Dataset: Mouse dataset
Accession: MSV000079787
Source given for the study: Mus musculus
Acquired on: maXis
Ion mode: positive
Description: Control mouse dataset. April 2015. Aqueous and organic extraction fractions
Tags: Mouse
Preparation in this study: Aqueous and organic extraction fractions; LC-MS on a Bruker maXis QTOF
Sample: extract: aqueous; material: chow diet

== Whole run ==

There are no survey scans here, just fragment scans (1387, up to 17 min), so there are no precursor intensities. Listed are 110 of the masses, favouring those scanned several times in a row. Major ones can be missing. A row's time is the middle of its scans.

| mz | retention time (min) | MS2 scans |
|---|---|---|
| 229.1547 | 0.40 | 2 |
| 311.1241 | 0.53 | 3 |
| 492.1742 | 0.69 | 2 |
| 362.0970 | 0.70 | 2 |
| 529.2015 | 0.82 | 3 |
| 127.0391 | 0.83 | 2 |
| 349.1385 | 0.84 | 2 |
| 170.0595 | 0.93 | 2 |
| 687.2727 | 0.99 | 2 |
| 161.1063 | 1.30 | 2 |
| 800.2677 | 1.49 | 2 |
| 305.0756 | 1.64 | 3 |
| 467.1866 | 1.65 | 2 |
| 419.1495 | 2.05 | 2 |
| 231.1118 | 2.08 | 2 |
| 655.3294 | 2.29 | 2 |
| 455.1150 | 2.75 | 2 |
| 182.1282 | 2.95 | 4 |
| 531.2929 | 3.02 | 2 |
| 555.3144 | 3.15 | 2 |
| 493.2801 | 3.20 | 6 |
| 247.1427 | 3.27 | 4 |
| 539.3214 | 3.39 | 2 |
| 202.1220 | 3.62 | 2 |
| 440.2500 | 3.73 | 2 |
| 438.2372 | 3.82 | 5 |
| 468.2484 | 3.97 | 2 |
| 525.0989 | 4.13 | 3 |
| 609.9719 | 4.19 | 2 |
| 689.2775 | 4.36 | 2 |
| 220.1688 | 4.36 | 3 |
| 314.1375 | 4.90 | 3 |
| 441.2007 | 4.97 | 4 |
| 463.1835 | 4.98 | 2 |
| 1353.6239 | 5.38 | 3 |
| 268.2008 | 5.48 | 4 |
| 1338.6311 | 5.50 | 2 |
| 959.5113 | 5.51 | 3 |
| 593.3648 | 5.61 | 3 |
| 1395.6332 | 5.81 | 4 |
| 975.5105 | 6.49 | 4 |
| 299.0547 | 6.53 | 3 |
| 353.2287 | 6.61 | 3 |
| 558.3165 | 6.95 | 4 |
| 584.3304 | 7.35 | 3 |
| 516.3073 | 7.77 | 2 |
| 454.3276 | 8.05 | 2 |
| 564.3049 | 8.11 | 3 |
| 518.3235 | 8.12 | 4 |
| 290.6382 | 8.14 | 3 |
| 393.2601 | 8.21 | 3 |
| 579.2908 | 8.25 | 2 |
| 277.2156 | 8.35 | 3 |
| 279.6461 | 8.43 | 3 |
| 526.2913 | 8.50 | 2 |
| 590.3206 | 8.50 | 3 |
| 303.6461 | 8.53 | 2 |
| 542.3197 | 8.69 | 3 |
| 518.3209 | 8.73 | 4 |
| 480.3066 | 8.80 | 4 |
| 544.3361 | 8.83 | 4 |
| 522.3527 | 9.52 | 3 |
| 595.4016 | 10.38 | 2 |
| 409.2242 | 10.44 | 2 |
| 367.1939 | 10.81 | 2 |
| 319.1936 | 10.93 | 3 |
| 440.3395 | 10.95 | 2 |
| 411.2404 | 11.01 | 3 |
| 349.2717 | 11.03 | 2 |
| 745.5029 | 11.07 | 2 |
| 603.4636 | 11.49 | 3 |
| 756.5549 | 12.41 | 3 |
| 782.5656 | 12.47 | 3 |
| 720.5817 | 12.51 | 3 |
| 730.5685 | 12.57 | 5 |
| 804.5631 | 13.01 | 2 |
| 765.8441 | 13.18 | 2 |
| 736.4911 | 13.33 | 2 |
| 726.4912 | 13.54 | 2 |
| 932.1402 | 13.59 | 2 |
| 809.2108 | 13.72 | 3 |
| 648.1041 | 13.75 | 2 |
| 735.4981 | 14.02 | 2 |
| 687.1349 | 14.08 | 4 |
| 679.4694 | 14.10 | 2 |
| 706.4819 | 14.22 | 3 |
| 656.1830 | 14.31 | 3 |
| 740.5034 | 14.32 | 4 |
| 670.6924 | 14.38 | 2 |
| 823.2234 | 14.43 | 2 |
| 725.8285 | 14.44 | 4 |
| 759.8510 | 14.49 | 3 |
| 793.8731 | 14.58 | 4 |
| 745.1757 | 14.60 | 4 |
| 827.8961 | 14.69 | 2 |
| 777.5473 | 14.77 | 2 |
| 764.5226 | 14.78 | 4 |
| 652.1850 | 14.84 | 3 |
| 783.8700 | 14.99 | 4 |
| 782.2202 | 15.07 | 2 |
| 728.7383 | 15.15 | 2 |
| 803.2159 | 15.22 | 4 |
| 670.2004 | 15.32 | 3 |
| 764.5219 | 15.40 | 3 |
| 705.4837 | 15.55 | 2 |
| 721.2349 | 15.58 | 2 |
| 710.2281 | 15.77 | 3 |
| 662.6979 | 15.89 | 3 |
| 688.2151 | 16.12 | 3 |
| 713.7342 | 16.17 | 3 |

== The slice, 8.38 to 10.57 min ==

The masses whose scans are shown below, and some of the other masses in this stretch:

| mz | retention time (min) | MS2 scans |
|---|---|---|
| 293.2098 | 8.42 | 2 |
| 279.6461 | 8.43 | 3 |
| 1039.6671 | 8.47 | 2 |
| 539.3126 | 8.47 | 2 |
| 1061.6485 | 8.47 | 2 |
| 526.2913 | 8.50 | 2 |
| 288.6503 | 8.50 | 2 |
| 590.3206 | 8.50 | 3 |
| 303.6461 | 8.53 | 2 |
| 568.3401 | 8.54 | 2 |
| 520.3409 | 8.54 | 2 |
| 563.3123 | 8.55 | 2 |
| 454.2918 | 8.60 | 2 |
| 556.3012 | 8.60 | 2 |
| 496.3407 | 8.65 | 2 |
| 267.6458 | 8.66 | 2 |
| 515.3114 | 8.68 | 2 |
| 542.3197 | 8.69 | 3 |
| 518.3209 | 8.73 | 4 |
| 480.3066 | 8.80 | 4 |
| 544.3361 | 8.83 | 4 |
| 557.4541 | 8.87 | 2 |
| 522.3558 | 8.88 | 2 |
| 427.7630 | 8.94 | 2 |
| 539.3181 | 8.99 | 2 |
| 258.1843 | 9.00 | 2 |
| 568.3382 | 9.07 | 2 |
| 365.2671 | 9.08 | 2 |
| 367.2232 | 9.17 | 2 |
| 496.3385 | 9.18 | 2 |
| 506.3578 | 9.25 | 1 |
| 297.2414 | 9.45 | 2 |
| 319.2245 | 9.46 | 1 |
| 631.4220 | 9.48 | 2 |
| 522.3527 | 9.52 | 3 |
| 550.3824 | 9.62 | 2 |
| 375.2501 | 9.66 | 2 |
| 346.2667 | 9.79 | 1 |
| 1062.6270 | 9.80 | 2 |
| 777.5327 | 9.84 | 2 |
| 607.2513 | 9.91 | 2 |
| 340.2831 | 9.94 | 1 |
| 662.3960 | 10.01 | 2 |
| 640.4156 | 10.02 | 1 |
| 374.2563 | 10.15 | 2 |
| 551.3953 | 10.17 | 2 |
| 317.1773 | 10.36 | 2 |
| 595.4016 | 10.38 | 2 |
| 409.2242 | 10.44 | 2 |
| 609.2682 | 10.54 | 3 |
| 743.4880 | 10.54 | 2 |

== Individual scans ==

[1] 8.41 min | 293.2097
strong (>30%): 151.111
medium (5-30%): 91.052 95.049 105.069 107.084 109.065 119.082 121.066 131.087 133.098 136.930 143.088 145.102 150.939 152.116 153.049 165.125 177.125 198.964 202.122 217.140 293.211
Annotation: Ion formula probably C18H29O3+. (p = 0.86)

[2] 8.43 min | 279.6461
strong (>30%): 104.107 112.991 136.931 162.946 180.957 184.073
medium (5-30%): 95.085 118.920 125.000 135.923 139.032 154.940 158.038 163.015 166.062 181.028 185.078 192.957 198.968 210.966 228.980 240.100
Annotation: Unassigned.

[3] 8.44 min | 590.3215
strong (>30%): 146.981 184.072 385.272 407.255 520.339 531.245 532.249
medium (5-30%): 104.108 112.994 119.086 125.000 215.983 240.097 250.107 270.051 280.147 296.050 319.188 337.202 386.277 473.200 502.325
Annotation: A weak lead: LPC 22:6, C30H50NO7P, [M+Na]+. (p = 0.57)

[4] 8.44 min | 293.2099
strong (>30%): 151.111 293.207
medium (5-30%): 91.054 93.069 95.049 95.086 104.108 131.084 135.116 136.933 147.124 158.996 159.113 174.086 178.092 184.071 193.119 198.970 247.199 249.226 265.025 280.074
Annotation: Ion formula probably C18H29O3+. (p = 0.85)

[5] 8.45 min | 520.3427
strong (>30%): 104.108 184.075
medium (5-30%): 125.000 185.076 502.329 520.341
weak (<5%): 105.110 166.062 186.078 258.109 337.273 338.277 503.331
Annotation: Likely formula C26H50NO7P ([M+H]+, ion C26H51NO7P+). (p = 0.98)

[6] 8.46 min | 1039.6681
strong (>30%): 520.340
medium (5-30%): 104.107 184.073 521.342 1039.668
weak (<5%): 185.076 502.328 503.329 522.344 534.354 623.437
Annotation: Appears at about the same time as scan 5, and together they fit one molecule, C26H50NO7P, as [M+H]+ there and [2M+H]+ here. That would make the ion C52H101N2O14P2+.

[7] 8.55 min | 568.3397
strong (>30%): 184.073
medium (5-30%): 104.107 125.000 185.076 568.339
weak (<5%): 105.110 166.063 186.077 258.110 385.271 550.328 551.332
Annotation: Appears at about the same time as scan 3, and the two masses fit one molecule, C30H50NO7P, as [M+Na]+ there and [M+H]+ here. Fragments are those of a lysophosphatidylcholine. Mass fits LPC 22:6, C30H50NO7P, as [M+H]+. Double-bond position and branching are not determined.

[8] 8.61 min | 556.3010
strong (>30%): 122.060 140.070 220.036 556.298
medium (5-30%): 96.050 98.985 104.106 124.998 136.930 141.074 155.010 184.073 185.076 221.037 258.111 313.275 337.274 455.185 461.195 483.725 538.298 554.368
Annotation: Low-mass fragments fit 122.060 C7H8NO+.

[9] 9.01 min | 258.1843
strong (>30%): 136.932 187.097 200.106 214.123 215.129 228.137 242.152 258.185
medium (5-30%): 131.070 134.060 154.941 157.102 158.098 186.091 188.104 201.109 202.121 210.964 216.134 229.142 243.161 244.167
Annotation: Mass differences fit C4H8 to 202.121. Ion formula probably C17H24NO+. A better scan would help confirm this. (p = 0.66)

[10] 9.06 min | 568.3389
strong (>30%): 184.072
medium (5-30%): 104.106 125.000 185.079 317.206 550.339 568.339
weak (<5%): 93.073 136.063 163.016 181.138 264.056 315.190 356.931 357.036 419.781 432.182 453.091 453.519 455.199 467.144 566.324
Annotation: [M+H]+ of LPC 22:6, C30H50NO7P (rule-based lipid annotation).

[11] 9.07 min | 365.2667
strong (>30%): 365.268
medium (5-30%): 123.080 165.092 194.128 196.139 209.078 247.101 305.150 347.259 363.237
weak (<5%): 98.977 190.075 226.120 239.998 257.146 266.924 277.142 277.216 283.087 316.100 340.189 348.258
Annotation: Ion formula probably C22H37O4+. A better scan would help confirm this.

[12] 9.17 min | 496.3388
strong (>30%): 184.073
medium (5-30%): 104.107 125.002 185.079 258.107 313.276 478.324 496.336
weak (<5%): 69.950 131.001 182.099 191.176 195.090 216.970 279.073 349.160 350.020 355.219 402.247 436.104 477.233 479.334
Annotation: Level 3: LPC 16:0 | C24H50NO7P | [M+H]+. The spectrum gives chain length, not branching or attachment site.

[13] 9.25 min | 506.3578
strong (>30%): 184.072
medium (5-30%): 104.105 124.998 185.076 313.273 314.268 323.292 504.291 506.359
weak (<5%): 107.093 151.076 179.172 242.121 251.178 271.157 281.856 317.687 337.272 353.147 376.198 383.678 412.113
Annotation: Likely formula C26H52NO6P ([M+H]+, ion C26H53NO6P+). (p = 0.90)

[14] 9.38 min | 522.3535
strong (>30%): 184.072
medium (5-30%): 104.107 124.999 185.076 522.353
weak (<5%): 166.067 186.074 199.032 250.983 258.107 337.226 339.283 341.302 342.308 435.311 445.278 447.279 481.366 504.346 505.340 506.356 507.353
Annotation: [M+H]+ of LPC 18:1, C26H52NO7P (rule-based lipid annotation).

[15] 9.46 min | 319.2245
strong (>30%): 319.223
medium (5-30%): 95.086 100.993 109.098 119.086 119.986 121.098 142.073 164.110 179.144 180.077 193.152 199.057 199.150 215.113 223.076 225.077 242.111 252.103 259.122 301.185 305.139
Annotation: Composition C18H32NaO3+; not identified further. Another ion of the same compound would help confirm this.

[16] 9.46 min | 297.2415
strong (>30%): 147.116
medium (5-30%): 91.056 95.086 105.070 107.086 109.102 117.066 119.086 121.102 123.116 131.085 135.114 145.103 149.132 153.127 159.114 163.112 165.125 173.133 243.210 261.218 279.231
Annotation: Composition C18H33O3+; not identified further. (p = 1.00)

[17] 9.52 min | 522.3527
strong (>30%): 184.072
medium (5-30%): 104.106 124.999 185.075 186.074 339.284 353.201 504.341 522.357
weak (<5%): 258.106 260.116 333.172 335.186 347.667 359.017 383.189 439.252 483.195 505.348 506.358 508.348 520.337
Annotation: [M+H]+ of LPC 18:1, C26H52NO7P (rule-based lipid annotation). The chain is known only by its carbons and double bonds.

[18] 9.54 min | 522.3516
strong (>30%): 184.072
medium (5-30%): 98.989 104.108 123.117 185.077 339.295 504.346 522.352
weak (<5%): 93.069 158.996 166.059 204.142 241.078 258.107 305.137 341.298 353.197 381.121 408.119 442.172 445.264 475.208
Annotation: Fragments are those of a lysophosphatidylcholine. Mass fits LPC 18:1, C26H52NO7P, as [M+H]+. The chain is known only by its carbons and double bonds.

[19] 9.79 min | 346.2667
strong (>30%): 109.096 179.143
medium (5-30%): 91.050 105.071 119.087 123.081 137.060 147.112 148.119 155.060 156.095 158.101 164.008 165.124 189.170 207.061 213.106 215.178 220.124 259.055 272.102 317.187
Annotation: Low-mass fragments fit 123.081 C8H11O+.

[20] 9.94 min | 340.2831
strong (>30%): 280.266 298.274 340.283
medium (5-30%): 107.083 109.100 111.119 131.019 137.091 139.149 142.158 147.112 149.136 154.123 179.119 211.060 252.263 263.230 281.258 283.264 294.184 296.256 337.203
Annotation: Mass differences fit C2H2O to 298.274. Ion formula probably C20H38NO3+. Some main peaks are unassigned, so the spectrum may be mixed.

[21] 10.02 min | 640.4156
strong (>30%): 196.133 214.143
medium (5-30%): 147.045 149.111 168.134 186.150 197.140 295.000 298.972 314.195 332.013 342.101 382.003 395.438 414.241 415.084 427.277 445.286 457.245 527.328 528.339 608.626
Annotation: [M+H]+ of C33H57N3O9; best candidate, uncertain: Enniatin B, CC(C)C1OC(=O)C(C(C)C)N(C)C(=O)C(C(C)C)OC(=O)C(C(C)C)N(C)C(=O)C(C(C)C)OC(=O)C(C(C)C)N(C)C1=O. (p = 0.56). Class: Peptidomimetics.
Structure candidates for C33H57N3O9 [M+H]+, most likely first:
- Enniatin B, CC(C)C1OC(=O)C(C(C)C)N(C)C(=O)C(C(C)C)OC(=O)C(C(C)C)N(C)C(=O)C(C(C)C)OC(=O)C(C(C)C)N(C)C1=O (0.56)
- Verticilide B1, CCCCCC1OC(=O)C(C)N(C)C(=O)C(CCCCC)OC(=O)C(C)N(C)C(=O)C(CCCCC)OC(=O)C(C)N(C)C1=O (0.05)
- other (0.39)

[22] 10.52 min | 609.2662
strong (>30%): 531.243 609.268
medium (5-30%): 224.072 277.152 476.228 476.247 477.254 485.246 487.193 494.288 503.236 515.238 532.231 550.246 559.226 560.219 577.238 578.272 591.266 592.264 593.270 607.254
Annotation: Mass differences fit CH4O to 577.238.

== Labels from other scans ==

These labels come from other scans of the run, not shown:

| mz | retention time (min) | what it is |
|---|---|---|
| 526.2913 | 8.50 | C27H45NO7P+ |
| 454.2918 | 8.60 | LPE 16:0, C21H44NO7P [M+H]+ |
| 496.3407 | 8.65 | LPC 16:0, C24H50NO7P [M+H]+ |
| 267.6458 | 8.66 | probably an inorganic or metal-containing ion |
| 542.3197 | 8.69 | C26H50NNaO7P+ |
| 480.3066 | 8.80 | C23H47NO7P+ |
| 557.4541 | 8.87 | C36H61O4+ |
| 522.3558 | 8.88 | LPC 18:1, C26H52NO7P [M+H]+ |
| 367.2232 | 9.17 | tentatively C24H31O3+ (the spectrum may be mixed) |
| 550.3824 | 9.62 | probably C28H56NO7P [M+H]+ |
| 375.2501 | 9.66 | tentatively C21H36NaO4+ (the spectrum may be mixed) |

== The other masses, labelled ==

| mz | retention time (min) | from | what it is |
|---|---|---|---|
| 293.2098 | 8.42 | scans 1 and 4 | tentatively C18H29O3+ |
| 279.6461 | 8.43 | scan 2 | not assigned |
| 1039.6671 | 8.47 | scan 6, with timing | probably [2M+H]+ of the molecule that gives 520.3409 (C26H50NO7P) |
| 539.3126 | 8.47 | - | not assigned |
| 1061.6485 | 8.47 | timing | probably [2M+Na]+ of the molecule that gives 520.3409 (C26H50NO7P) |
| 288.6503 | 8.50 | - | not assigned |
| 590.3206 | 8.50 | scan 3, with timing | probably [M+Na]+ of the molecule that gives 568.3401 (LPC 22:6) |
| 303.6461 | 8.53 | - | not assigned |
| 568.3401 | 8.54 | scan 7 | LPC 22:6, C30H50NO7P [M+H]+ |
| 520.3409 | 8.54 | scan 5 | probably C26H50NO7P [M+H]+ |
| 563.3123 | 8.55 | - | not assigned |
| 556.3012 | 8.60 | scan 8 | not assigned |
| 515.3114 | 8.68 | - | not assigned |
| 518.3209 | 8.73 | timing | probably [M+Na]+ of the molecule that gives 496.3407 (LPC 16:0) |
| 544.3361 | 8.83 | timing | probably [M+Na]+ of the molecule that gives 522.3558 (LPC 18:1) |
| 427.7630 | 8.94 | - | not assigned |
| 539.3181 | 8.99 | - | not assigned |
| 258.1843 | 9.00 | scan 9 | tentatively C17H24NO+ |
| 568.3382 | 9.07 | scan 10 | LPC 22:6, C30H50NO7P [M+H]+ |
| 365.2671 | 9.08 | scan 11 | tentatively C22H37O4+ |
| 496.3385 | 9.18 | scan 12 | LPC 16:0, C24H50NO7P [M+H]+ |
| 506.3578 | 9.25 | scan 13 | probably C26H52NO6P [M+H]+ |
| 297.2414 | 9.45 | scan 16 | C18H33O3+ |
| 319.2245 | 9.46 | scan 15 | probably C18H32NaO3+ |
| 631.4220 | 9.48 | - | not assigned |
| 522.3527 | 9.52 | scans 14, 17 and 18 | LPC 18:1, C26H52NO7P [M+H]+ |
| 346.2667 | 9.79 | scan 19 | not assigned |
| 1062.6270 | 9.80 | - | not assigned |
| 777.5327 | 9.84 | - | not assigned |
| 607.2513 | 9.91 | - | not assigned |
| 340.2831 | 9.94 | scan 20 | tentatively C20H38NO3+ (the spectrum may be mixed) |
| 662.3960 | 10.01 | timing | probably [M+Na]+ of the molecule that gives 640.4156 (tentatively Enniatin B) |
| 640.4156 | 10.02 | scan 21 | tentatively Enniatin B, C33H57N3O9 [M+H]+ |
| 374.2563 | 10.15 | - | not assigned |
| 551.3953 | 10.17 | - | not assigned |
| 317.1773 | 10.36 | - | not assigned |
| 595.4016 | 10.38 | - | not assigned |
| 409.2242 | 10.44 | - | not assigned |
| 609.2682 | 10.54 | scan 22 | not assigned |
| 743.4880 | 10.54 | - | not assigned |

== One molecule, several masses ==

- At 8.54 min, 2 masses probably come from one molecule, LPC 22:6 (C30H50NO7P): 568.3401 [M+H]+ and 590.3206 [M+Na]+.
- At 8.54 min, 3 masses probably come from one molecule, C26H50NO7P: 520.3409 [M+H]+, 1039.6671 [2M+H]+ and 1061.6485 [2M+Na]+.
- At 8.65 min, 2 masses probably come from one molecule, LPC 16:0 (C24H50NO7P): 496.3407 [M+H]+ and 518.3209 [M+Na]+.
- At 8.88 min, 2 masses probably come from one molecule, LPC 18:1 (C26H52NO7P): 522.3558 [M+H]+ and 544.3361 [M+Na]+.
- At 10.02 min, 2 masses probably come from one molecule, tentatively Enniatin B (C33H57N3O9): 640.4156 [M+H]+ and 662.3960 [M+Na]+.